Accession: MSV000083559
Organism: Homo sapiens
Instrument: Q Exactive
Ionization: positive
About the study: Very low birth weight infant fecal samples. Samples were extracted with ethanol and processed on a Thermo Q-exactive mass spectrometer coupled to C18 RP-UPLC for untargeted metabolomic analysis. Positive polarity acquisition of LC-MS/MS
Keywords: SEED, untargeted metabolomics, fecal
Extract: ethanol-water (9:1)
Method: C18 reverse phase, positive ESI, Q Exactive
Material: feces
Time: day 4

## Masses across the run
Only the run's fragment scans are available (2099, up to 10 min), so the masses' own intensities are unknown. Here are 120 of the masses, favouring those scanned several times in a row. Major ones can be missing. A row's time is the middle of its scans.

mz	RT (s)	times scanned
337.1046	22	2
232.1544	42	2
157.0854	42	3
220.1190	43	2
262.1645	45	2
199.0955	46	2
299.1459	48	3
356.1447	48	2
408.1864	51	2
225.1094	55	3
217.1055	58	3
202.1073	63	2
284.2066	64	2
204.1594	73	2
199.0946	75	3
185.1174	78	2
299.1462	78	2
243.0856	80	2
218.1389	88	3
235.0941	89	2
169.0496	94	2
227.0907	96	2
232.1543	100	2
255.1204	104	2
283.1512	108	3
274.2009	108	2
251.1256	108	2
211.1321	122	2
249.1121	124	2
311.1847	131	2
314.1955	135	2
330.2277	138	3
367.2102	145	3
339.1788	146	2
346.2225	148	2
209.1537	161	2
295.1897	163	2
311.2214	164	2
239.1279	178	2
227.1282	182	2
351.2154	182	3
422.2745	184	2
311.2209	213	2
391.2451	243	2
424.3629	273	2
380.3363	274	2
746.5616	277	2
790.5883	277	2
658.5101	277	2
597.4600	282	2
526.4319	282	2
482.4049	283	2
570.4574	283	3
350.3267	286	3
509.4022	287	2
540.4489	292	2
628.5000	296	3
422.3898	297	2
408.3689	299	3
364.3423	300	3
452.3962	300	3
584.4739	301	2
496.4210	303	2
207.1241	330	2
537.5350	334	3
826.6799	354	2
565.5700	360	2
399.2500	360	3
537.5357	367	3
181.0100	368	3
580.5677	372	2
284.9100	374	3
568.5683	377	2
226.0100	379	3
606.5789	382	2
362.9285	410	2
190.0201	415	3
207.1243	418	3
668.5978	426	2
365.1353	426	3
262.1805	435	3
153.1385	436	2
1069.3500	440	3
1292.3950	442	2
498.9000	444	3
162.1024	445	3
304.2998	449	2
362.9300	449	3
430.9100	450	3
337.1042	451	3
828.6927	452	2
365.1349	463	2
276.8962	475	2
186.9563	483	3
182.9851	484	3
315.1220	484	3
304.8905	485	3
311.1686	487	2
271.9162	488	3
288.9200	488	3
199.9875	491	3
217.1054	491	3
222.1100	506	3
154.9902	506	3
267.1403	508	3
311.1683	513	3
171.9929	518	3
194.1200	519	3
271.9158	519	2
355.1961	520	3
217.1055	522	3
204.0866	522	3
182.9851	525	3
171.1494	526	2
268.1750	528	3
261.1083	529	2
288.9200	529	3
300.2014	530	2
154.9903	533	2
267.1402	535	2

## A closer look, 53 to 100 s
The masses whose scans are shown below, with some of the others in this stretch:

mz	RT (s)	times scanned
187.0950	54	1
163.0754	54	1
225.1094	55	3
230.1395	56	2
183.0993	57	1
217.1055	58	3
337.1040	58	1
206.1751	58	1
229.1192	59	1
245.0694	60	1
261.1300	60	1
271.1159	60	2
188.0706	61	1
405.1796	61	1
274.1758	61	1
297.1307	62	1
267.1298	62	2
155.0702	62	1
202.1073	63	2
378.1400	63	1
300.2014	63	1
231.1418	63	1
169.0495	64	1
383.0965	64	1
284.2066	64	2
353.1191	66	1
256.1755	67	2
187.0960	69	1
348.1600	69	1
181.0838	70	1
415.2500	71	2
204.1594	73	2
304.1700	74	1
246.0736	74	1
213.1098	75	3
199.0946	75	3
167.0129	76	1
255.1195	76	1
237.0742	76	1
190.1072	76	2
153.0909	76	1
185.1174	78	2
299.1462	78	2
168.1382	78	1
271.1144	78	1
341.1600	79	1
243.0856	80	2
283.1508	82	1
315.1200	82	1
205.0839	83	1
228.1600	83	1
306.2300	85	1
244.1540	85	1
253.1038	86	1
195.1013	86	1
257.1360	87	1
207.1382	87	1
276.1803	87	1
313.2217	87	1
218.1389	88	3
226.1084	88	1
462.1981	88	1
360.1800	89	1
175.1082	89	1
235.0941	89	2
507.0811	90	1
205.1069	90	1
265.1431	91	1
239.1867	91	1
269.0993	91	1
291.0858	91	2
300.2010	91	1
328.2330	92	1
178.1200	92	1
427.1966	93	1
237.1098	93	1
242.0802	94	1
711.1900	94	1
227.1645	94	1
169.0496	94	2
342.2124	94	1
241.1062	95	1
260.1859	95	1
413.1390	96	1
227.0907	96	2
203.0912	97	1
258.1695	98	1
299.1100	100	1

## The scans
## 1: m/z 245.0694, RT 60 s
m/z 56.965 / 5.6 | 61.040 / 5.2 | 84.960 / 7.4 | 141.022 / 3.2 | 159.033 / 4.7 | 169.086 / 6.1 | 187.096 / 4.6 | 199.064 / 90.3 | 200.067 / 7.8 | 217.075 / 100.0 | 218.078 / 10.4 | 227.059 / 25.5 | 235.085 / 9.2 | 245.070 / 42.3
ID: Reads as metal adduct ion.

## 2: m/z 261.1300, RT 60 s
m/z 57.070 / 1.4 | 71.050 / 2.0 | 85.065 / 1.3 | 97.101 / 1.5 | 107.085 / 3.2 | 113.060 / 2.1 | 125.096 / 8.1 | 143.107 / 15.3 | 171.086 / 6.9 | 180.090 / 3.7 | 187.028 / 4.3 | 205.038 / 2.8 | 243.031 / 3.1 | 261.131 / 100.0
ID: Tentatively pentaethylene glycol, OCCOCCOCCOCCOCCO (C10H22O6, [M+Na]+). This ion alone may not settle the call.
Assigned peaks:
  57.070 = C4H9+
  71.050 = C4H7O+
  85.065 = C5H9O+
  97.101 = C7H13+
  107.085 = C8H11+
  113.060 = C6H9O2+
  125.096 = C8H13O+
  143.107 = C8H15O2+
  261.131 = precursor

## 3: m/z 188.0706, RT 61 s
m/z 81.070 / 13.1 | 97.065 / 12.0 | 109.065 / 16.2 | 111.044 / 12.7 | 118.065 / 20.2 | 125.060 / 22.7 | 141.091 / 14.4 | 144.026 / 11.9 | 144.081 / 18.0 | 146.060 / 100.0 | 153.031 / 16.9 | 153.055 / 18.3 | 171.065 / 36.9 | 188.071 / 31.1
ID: Ion formula C11H10NO2+; adduct and structure open.

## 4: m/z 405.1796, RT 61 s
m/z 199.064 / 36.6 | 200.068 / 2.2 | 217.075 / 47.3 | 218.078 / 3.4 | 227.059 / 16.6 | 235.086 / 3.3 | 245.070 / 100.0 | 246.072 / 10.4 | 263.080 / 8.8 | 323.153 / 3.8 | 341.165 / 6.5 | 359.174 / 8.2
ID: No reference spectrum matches. Candidate ion formulas, none certain: C16H29N4O6S+, score 0.13.

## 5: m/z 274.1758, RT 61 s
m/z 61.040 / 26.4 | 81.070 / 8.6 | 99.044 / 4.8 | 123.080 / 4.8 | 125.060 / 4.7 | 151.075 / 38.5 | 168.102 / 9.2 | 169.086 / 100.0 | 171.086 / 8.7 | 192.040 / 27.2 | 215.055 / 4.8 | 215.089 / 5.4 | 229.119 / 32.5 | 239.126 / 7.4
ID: Likely formula C12H23N3O4 ([M+H]+, ion C12H24N3O4+). A better scan would help confirm this.
Assigned peaks:
  81.070 = C6H9+ loss of C6H15N3O4
  99.044 = C5H7O2+ loss of C7H17N3O2
  123.080 = C8H11O+ loss of C4H13N3O3
  125.060 = C7H9O2+ loss of C5H15N3O2
  151.075 = C9H11O2+
  168.102 = C9H14NO2+ loss of C3H10N2O2
  169.086 = C9H13O3+ loss of C3H11N3O
  229.119 = C10H17N2O4+ loss of C2H7N

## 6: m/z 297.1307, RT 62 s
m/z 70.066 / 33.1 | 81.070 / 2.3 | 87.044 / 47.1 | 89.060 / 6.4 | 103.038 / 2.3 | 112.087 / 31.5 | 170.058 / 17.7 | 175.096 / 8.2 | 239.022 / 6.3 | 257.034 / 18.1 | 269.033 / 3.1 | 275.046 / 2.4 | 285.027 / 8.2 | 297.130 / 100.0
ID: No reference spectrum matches. No formula scored well. Low-mass fragments fit 89.060 C4H9O2+, 87.044 C4H7O2+, 70.066 C4H8N+. Commonly read as 70.066 (proline immonium), though other structures fit.

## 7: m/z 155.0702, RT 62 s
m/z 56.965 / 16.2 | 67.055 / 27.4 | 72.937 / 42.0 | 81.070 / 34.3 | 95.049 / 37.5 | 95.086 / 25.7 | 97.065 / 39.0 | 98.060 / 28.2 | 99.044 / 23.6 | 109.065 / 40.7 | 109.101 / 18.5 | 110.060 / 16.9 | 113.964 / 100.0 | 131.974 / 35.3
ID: Likely formula C8H10O3 ([M+H]+, ion C8H11O3+).

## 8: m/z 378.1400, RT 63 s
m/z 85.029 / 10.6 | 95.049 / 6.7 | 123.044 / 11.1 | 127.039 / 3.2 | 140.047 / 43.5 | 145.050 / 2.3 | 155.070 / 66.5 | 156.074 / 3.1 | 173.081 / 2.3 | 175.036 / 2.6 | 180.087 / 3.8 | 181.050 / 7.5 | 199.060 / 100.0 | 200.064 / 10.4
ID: Glucosyringic acid, COc1cc(C(=O)O)cc(OC)c1OC1OC(CO)C(O)C(O)C1O or a close isomer (C15H20O10, [M+NH4]+). Likely class: Tannins.
Assigned peaks:
  85.029 = C4H5O2+
  95.049 = C6H7O+
  123.044 = C7H7O2+
  140.047 = C7H8O3+•
  155.070 = C8H11O3+
  181.050 = C9H9O4+ loss of C6H15NO6
  199.060 = C9H11O5+ loss of C6H13NO5
Structure candidates for C15H20O10 [M+NH4]+, most likely first:
  0.40 Glucosyringic acid, COc1cc(C(=O)O)cc(OC)c1OC1OC(CO)C(O)C(O)C1O
  0.12 Benzoic acid + 1O, 2MeO, O-Hex, COc1cc(C(=O)OC2OC(CO)C(O)C(O)C2O)cc(OC)c1O
  0.48 not listed

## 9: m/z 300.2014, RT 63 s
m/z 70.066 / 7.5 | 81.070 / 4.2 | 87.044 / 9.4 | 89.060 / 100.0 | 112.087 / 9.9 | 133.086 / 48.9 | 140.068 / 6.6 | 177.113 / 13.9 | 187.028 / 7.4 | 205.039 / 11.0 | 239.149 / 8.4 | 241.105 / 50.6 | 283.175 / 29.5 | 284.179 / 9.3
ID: Tentatively Hexaethylene glycol, OCCOCCOCCOCCOCCOCCO (C12H26O7, [M+NH4]+). Likely class: Organooxygen compounds.
Assigned peaks:
  81.070 = C6H9+
  87.044 = C4H7O2+
  89.060 = C4H9O2+
  133.086 = C6H13O3+
  239.149 = C10H23O6+ loss of C2H7NO
  283.175 = C12H27O7+ loss of NH3
Structure candidates for C12H26O7 [M+NH4]+, most likely first:
  0.68 Hexaethylene glycol, OCCOCCOCCOCCOCCOCCO
  0.32 not listed

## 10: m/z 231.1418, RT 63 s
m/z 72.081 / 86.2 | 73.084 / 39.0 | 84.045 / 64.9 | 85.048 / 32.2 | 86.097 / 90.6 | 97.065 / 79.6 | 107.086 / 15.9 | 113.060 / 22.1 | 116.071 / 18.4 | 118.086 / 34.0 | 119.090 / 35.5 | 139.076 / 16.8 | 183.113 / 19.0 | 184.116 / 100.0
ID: Likely formula C11H19NO4 ([M+H]+, ion C11H20NO4+). Likely class: Carboxylic acids and derivatives. What was isolated is the M+1 isotope of that ion.

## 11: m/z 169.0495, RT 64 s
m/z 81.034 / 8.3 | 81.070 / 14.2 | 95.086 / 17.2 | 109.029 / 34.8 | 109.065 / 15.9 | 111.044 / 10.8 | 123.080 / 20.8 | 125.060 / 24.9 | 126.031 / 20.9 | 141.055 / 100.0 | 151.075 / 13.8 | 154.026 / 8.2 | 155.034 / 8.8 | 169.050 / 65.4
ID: Likely formula C8H8O4 ([M+H]+, ion C8H9O4+).
Assigned peaks:
  81.034 = C5H5O+ loss of C3H4O3
  81.070 = C6H9+ loss of C2O4
  109.029 = C6H5O2+ loss of C2H4O2
  111.044 = C6H7O2+ loss of C2H2O2
  125.060 = C7H9O2+ loss of CO2
  126.031 = C6H6O3+•
  141.055 = C7H9O3+ loss of CO
  155.034 = C7H7O4+ loss of CH2
  169.050 = precursor
Structure candidates for C8H8O4 [M+H]+, most likely first:
  0.11 (4-methoxy-6-oxocyclohexa-1,3-dien-1-yl) formate, COC1=CC=C(OC=O)C(=O)C1
  0.06 (2-hydroxy-4-methoxyphenyl) formate, COc1ccc(OC=O)c(O)c1
  0.04 2,6-Dimethoxyquinone, COC1=CC(=O)C=C(OC)C1=O
  0.79 not listed

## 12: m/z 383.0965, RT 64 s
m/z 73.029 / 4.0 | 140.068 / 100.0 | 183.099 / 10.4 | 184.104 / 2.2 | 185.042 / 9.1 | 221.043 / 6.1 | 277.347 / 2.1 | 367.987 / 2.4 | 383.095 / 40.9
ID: Appears at about the same time as scan 8, and together they fit one molecule, C15H20O10, as [M+NH4]+ there and [M+Na]+ here. That would make the ion C15H20NaO10+.

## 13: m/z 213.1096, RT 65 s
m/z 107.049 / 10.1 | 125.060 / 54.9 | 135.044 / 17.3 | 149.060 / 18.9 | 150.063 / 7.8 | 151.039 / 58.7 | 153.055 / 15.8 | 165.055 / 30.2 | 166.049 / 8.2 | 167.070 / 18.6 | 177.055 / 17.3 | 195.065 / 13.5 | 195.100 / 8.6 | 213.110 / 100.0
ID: Ion formula probably C9H18NaO4+. This spectrum alone may not be enough to confirm it. Much of the strong signal is not assigned to this ion.

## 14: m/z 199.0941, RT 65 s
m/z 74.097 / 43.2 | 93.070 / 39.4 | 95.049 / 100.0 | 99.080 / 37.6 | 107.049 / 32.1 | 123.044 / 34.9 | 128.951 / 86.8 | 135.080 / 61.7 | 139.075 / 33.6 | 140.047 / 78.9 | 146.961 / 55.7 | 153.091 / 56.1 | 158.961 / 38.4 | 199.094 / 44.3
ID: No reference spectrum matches. No formula scored well.

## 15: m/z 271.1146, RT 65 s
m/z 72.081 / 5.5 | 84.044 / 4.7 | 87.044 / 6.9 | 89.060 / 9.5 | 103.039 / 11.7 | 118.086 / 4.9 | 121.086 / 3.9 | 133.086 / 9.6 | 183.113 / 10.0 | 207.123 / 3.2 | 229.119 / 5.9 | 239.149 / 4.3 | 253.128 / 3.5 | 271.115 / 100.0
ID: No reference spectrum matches. No formula scored well. Low-mass fragments fit 121.086 C5H13O3+, 118.086 C5H12NO2+, 103.039 C4H7O3+, 89.060 C4H9O2+, 87.044 C4H7O2+, 84.044 C4H6NO+. Commonly read as 89.060 (polyethylene glycol unit), 84.044 (glutamate or glutamine fragment), though other structures fit.

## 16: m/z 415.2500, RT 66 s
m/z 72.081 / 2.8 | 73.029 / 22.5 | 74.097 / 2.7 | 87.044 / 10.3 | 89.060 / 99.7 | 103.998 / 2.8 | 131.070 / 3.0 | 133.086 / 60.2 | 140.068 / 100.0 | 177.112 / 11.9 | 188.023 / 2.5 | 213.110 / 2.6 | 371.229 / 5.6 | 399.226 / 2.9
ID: Ion formula probably C18H39O10+. A better scan would help confirm this.
Assigned peaks:
  73.029 = C3H5O2+
  87.044 = C4H7O2+
  89.060 = C4H9O2+
  133.086 = C6H13O3+
  177.112 = C8H17O4+
  371.229 = C16H35O9+ loss of C2H4O

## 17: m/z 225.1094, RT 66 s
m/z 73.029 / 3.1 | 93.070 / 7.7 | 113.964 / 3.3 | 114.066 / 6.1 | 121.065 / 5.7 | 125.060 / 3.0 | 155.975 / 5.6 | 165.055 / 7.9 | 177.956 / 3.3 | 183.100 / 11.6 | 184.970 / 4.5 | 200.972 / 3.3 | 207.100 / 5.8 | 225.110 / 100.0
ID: Likely formula C10H18O4 ([M+Na]+, ion C10H18NaO4+). A better scan would help confirm this.
Assigned peaks:
  73.029 = C3H5O2+ loss of C7H13NaO2
  93.070 = C7H9+
  121.065 = C8H9O+
  125.060 = C7H9O2+
  183.100 = C8H16NaO3+ loss of C2H2O
  207.100 = C10H16NaO3+ loss of H2O
  225.110 = precursor
Structure candidates for C10H18O4 [M+Na]+, most likely first:
  0.10 Sebacic acid, O=C(O)CCCCCCCCC(=O)O
  0.90 not listed

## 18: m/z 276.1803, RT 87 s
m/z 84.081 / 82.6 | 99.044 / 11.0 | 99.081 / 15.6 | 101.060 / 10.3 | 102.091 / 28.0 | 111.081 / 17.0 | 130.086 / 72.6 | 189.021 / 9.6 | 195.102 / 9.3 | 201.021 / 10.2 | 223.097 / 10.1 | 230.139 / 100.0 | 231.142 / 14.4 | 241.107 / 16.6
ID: Ion formula C13H26NO5+; adduct and structure open. A better scan would help confirm this.
Assigned peaks:
  84.081 = C5H10N+ loss of C8H16O5
  99.044 = C5H7O2+ loss of C8H19NO3
  99.081 = C6H11O+ loss of C7H15NO4
  101.060 = C5H9O2+ loss of C8H17NO3
  102.091 = C5H12NO+ loss of C8H14O4
  111.081 = C7H11O+ loss of C6H15NO4
  130.086 = C6H12NO2+ loss of C7H14O3
  195.102 = C11H15O3+
  230.139 = C11H20NO4+ loss of C2H6O

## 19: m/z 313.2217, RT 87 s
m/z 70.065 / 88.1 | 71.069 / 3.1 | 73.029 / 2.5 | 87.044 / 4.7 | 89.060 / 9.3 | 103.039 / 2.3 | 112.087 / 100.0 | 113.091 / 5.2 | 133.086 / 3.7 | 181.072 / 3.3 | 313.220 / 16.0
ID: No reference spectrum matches. No formula scored well. Low-mass fragments fit 89.060 C4H9O2+, 70.065 C4H8N+. Commonly read as 70.065 (proline immonium), though other structures fit.

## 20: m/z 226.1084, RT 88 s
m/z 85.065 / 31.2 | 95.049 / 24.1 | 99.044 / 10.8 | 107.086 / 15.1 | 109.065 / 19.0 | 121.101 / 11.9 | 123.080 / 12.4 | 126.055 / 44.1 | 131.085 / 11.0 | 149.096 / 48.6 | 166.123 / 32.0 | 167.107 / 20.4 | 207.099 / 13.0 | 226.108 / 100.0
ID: Likely formula C11H15NO4 ([M+H]+, ion C11H16NO4+). A better scan would help confirm this.
Assigned peaks:
  85.065 = C5H9O+ loss of C6H7NO3
  95.049 = C6H7O+ loss of C5H9NO3
  99.044 = C5H7O2+ loss of C6H9NO2
  107.086 = C8H11+ loss of C3H5NO4
  109.065 = C7H9O+ loss of C4H7NO3
  121.101 = C9H13+ loss of C2H3NO4
  123.080 = C8H11O+ loss of C3H5NO3
  126.055 = C6H8NO2+ loss of C5H8O2
  131.085 = C10H11+ loss of CH5NO4
  149.096 = C10H13O+ loss of CH3NO3
  167.107 = C10H15O2+ loss of CHNO2
  226.108 = precursor

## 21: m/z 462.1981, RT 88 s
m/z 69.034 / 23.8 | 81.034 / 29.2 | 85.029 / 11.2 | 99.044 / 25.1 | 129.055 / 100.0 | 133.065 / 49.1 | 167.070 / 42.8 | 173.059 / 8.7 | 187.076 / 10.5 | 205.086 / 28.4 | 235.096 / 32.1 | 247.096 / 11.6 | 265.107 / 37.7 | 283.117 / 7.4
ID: Likely formula C20H28O11 ([M+NH4]+, ion C20H32NO11+).
Assigned peaks:
  69.034 = C4H5O+
  81.034 = C5H5O+
  85.029 = C4H5O2+
  99.044 = C5H7O2+
  129.055 = C6H9O3+
  133.065 = C9H9O+
  167.070 = C9H11O3+
  173.059 = C11H9O2+
  187.076 = C12H11O2+
  205.086 = C12H13O3+
  235.096 = C13H15O4+
  247.096 = C14H15O4+
  265.107 = C14H17O5+ loss of C6H15NO6
  283.117 = C14H19O6+ loss of C6H13NO5

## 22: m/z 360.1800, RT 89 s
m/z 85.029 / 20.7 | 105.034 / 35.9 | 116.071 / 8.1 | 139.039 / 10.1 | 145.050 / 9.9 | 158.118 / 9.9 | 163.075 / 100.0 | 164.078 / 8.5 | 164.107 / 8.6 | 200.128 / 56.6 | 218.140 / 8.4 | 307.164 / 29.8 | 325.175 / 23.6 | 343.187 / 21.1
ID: Ion formula probably C20H26NO5+.
Assigned peaks:
  85.029 = C4H5O2+
  105.034 = C7H5O+
  116.071 = C5H10NO2+
  139.039 = C7H7O3+
  145.050 = C6H9O4+
  158.118 = C8H16NO2+
  163.075 = C10H11O2+ loss of C10H15NO3
  164.107 = C10H14NO+ loss of C10H12O4
  200.128 = C10H18NO3+ loss of C10H8O2
  218.140 = C10H20NO4+ loss of C10H6O
Structure candidates for C20H22O5 [M+NH4]+, most likely first:
  0.22 Di(propylene glycol) dibenzoate, CC(COCC(C)OC(=O)c1ccccc1)OC(=O)c1ccccc1
  0.04 2-(2-benzoyloxypropoxy)propyl benzoate, CC(COC(=O)c1ccccc1)OCC(C)OC(=O)c1ccccc1
  0.74 not listed

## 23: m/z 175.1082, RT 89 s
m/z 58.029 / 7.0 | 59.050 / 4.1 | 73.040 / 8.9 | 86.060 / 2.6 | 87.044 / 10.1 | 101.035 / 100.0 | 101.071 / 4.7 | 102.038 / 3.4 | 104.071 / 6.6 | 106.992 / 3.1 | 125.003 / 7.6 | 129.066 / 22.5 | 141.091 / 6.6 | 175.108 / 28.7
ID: Likely formula C7H14N2O3 ([M+H]+, ion C7H15N2O3+).
Assigned peaks:
  58.029 = C2H4NO+ loss of C5H11NO2
  59.050 = C3H7O+ loss of C4H8N2O2
  73.040 = C2H5N2O+ loss of C5H10O2
  87.044 = C4H7O2+ loss of C3H8N2O
  101.035 = C3H5N2O2+ loss of C4H10O
  101.071 = C4H9N2O+ loss of C3H6O2
  104.071 = C4H10NO2+ loss of C3H5NO
  129.066 = C5H9N2O2+ loss of C2H6O
  175.108 = precursor
Structure candidates for C7H14N2O3 [M+H]+, most likely first:
  0.34 4,5-diethoxyimidazolidin-2-one, CCOC1NC(=O)NC1OCC
  0.66 not listed

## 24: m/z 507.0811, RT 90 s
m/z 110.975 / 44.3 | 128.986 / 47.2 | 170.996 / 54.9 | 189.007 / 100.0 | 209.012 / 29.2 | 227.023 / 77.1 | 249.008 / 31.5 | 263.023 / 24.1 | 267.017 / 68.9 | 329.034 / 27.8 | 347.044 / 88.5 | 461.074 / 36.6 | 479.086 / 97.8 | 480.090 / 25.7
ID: Reads as metal adduct ion.

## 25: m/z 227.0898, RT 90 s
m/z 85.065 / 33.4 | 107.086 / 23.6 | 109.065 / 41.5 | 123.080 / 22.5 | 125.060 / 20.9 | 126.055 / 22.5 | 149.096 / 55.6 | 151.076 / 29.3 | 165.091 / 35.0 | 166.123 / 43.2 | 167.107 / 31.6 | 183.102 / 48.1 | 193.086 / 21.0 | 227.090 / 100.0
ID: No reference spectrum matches. No formula scored well. Low-mass fragments fit 107.086 C8H11+.

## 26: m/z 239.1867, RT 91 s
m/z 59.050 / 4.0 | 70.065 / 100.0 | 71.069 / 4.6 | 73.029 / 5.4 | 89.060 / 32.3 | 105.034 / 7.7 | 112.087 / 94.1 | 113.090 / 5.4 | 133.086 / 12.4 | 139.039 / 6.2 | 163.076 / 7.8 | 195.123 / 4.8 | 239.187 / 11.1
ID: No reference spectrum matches. No formula scored well. Low-mass fragments fit 70.065 C4H8N+. Commonly read as 70.065 (proline immonium), though other structures fit.

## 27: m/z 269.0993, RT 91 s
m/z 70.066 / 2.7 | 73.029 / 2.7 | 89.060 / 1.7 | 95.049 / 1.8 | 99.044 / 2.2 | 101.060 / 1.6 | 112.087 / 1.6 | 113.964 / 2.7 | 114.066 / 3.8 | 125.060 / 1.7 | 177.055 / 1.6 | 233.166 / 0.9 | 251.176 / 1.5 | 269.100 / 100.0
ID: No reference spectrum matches. No formula scored well. Low-mass fragments fit 89.060 C4H9O2+, 73.029 C3H5O2+, 70.066 C4H8N+. Commonly read as 89.060 (polyethylene glycol unit), 70.066 (proline immonium), though other structures fit.

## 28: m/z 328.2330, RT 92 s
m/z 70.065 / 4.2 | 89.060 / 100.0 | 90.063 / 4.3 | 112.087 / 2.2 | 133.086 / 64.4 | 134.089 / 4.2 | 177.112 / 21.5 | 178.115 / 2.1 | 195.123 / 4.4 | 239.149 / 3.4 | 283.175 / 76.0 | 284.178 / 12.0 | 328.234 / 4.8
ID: Tentatively CCOCCOCCOCCOCCOCCOCCO (C14H30O7, [M+NH4]+). Likely class: Organooxygen compounds.
Assigned peaks:
  89.060 = C4H9O2+
  133.086 = C6H13O3+
  177.112 = C8H17O4+
  195.123 = C8H19O5+ loss of C6H15NO2
  283.175 = C12H27O7+ loss of C2H7N
  328.234 = precursor
Structure candidates for C14H30O7 [M+NH4]+, most likely first:
  0.62 CCOCCOCCOCCOCCOCCOCCO
  0.38 not listed

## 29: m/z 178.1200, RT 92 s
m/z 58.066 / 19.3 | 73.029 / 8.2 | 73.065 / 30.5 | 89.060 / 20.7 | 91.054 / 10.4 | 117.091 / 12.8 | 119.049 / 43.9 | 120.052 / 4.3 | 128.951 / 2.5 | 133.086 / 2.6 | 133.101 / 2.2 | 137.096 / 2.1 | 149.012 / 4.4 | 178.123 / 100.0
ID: Likely formula C11H15NO ([M+H]+, ion C11H16NO+).
Assigned peaks:
  58.066 = C3H8N+ loss of C8H8O
  73.065 = C4H9O+ loss of C7H7N
  91.054 = C7H7+ loss of C4H9NO
  119.049 = C8H7O+ loss of C3H9N
  133.101 = C10H13+ loss of CH3NO
  137.096 = C9H13O+ loss of C2H3N
  178.123 = precursor

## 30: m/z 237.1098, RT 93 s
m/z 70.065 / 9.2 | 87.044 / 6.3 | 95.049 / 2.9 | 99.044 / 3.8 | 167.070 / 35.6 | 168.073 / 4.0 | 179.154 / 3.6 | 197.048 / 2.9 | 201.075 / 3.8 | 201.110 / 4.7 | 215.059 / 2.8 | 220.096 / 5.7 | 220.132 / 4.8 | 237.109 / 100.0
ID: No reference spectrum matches. No formula scored well. Low-mass fragments fit 87.044 C4H7O2+, 70.065 C4H8N+. Commonly read as 70.065 (proline immonium), though other structures fit.

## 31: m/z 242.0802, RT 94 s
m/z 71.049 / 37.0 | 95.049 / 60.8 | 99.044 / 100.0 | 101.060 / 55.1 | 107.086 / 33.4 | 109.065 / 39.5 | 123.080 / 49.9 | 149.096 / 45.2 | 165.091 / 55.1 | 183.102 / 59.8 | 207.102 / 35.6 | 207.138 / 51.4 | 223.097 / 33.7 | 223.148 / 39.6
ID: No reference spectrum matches. No formula scored well. Low-mass fragments fit 107.086 C8H11+.

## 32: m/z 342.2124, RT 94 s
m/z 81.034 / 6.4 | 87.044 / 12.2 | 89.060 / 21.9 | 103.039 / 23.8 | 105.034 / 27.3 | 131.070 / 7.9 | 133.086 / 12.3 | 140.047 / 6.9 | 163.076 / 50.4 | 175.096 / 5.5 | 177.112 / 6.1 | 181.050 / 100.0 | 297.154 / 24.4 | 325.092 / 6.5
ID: Likely formula C14H28O8 ([M+NH4]+, ion C14H32NO8+).
Assigned peaks:
  81.034 = C5H5O+
  87.044 = C4H7O2+
  89.060 = C4H9O2+
  103.039 = C4H7O3+
  105.034 = C7H5O+
  131.070 = C6H11O3+
  133.086 = C6H13O3+
  163.076 = C10H11O2+
  175.096 = C8H15O4+
  177.112 = C8H17O4+ loss of C6H15NO4
  181.050 = C9H9O4+
  297.154 = C12H25O8+ loss of C2H7N
Structure candidates for C14H28O8 [M+NH4]+, most likely first:
  0.12 CCOC(=O)COCCOCCOCCOCCOCCO
  0.88 not listed

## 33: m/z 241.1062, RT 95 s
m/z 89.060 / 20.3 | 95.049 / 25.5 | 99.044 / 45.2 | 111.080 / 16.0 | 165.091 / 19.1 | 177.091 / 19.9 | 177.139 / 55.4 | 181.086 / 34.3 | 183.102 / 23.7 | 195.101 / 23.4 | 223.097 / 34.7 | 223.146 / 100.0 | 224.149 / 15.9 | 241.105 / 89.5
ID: Ion formula C12H17O5+; adduct and structure open. A better scan would help confirm this.
Assigned peaks:
  89.060 = C4H9O2+ loss of C8H8O3
  95.049 = C6H7O+ loss of C6H10O4
  99.044 = C5H7O2+ loss of C7H10O3
  111.080 = C7H11O+ loss of C5H6O4
  165.091 = C10H13O2+ loss of C2H4O3
  177.091 = C11H13O2+ loss of CH2O2 + H2O
  181.086 = C10H13O3+ loss of C2H4O2
  183.102 = C10H15O3+ loss of C2H2O2
  195.101 = C11H15O3+ loss of CH2O2
  223.097 = C12H15O4+ loss of H2O
  241.105 = precursor

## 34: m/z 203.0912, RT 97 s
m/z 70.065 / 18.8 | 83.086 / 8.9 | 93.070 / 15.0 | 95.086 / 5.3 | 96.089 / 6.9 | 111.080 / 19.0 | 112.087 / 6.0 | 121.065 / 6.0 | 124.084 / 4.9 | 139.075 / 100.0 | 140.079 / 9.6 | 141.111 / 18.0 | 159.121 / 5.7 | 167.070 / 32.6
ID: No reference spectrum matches. No formula scored well. Neutral losses: 2 H2O to 167.070, CH2O2 + H2O to 139.075. Low-mass fragments fit 95.086 C7H11+, 93.070 C7H9+, 83.086 C6H11+, 70.065 C4H8N+. Commonly read as 70.065 (proline immonium), though other structures fit.

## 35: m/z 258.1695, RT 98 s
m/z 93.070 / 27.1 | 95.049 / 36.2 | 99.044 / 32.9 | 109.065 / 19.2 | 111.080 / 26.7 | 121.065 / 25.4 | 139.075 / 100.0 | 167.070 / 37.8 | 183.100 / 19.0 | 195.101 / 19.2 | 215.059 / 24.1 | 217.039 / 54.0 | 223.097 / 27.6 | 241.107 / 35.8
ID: Likely formula C13H20O4 ([M+NH4]+, ion C13H24NO4+).
Assigned peaks:
  93.070 = C7H9+ loss of C6H15NO4
  95.049 = C6H7O+ loss of C7H17NO3
  99.044 = C5H7O2+ loss of C8H17NO2
  109.065 = C7H9O+ loss of C6H15NO3
  111.080 = C7H11O+ loss of C6H13NO3
  121.065 = C8H9O+
  139.075 = C8H11O2+ loss of C5H13NO2
  195.101 = C11H15O3+

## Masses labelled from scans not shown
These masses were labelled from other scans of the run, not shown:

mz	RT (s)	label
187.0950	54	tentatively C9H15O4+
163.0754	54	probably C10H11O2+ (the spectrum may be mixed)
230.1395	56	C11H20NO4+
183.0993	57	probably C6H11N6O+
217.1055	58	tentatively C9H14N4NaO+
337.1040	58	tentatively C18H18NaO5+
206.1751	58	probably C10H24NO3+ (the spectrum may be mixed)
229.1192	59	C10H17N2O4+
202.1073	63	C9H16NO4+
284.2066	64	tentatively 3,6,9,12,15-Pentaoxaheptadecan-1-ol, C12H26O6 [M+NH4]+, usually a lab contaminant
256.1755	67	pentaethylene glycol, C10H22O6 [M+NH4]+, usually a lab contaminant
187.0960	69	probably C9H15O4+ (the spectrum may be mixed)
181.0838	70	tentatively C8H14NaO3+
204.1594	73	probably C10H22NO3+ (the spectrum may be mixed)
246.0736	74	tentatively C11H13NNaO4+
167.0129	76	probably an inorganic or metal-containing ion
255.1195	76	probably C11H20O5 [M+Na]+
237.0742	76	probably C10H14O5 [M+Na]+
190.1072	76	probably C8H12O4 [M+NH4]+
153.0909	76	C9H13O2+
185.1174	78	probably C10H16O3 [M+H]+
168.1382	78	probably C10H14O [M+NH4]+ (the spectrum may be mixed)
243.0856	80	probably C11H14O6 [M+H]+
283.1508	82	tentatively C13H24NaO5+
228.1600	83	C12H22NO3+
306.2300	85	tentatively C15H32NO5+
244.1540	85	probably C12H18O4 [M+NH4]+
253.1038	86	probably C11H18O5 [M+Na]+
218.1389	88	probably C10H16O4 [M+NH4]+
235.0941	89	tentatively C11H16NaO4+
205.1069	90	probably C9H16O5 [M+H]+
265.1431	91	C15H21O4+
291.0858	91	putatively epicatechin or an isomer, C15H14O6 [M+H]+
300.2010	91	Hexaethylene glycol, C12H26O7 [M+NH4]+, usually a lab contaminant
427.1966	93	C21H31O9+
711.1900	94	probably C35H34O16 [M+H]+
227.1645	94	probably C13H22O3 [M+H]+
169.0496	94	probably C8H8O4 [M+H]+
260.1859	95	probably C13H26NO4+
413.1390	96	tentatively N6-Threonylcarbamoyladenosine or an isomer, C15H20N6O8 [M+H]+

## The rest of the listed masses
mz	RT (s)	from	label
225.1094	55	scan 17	probably C10H18O4 [M+Na]+
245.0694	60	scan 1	probably a metal adduct ion
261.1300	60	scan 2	tentatively pentaethylene glycol, C10H22O6 [M+Na]+, usually a lab contaminant
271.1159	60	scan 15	unassigned
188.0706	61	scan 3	probably C11H10NO2+
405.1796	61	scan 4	unassigned
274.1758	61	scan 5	probably C12H23N3O4 [M+H]+
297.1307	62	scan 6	unassigned
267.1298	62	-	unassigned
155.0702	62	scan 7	probably C8H10O3 [M+H]+
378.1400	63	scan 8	Glucosyringic acid or an isomer, C15H20O10 [M+NH4]+
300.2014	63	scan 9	tentatively Hexaethylene glycol, C12H26O7 [M+NH4]+, usually a lab contaminant
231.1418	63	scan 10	perhaps an isotope peak of C11H20NO4+
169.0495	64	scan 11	probably C8H8O4 [M+H]+
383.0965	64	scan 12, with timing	probably [M+Na]+ of the molecule that gives 378.1400 (Glucosyringic acid or an isomer)
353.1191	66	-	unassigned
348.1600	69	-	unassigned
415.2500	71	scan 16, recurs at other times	tentatively C18H39O10+ (perhaps background, or a peak's tail)
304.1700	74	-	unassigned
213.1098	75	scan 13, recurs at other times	tentatively C9H18NaO4+ (the spectrum may be mixed) (perhaps background, or a peak's tail)
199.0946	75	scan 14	unassigned
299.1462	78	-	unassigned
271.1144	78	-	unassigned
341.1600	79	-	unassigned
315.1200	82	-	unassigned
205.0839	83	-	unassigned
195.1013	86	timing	probably [M+H-2H2O]+ of the molecule that gives 253.1038 (C11H18O5)
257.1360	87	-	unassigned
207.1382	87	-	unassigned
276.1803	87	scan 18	probably C13H26NO5+
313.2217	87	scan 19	unassigned
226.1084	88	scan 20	probably C11H15NO4 [M+H]+
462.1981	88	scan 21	probably C20H28O11 [M+NH4]+
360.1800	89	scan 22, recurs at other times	tentatively C20H26NO5+ (perhaps background, or a peak's tail)
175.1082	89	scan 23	probably C7H14N2O3 [M+H]+
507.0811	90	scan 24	probably a metal adduct ion
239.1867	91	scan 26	unassigned
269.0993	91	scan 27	unassigned
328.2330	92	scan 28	tentatively CCOCCOCCOCCOCCOCCOCCO, C14H30O7 [M+NH4]+, usually a lab contaminant
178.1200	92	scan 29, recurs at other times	probably C11H15NO [M+H]+ (perhaps background, or a peak's tail)
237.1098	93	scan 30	unassigned
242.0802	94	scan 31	unassigned
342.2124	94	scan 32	probably C14H28O8 [M+NH4]+
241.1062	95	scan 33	probably C12H17O5+
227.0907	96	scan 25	unassigned
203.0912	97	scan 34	unassigned
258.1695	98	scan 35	probably C13H20O4 [M+NH4]+
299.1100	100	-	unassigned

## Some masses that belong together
- At 63 s, 2 masses probably come from one molecule, Glucosyringic acid or an isomer (C15H20O10): 378.1400 [M+NH4]+ and 383.0965 [M+Na]+.
- At 86 s, 2 masses probably come from one molecule, C11H18O5: 253.1038 [M+Na]+ and 195.1013 [M+H-2H2O]+.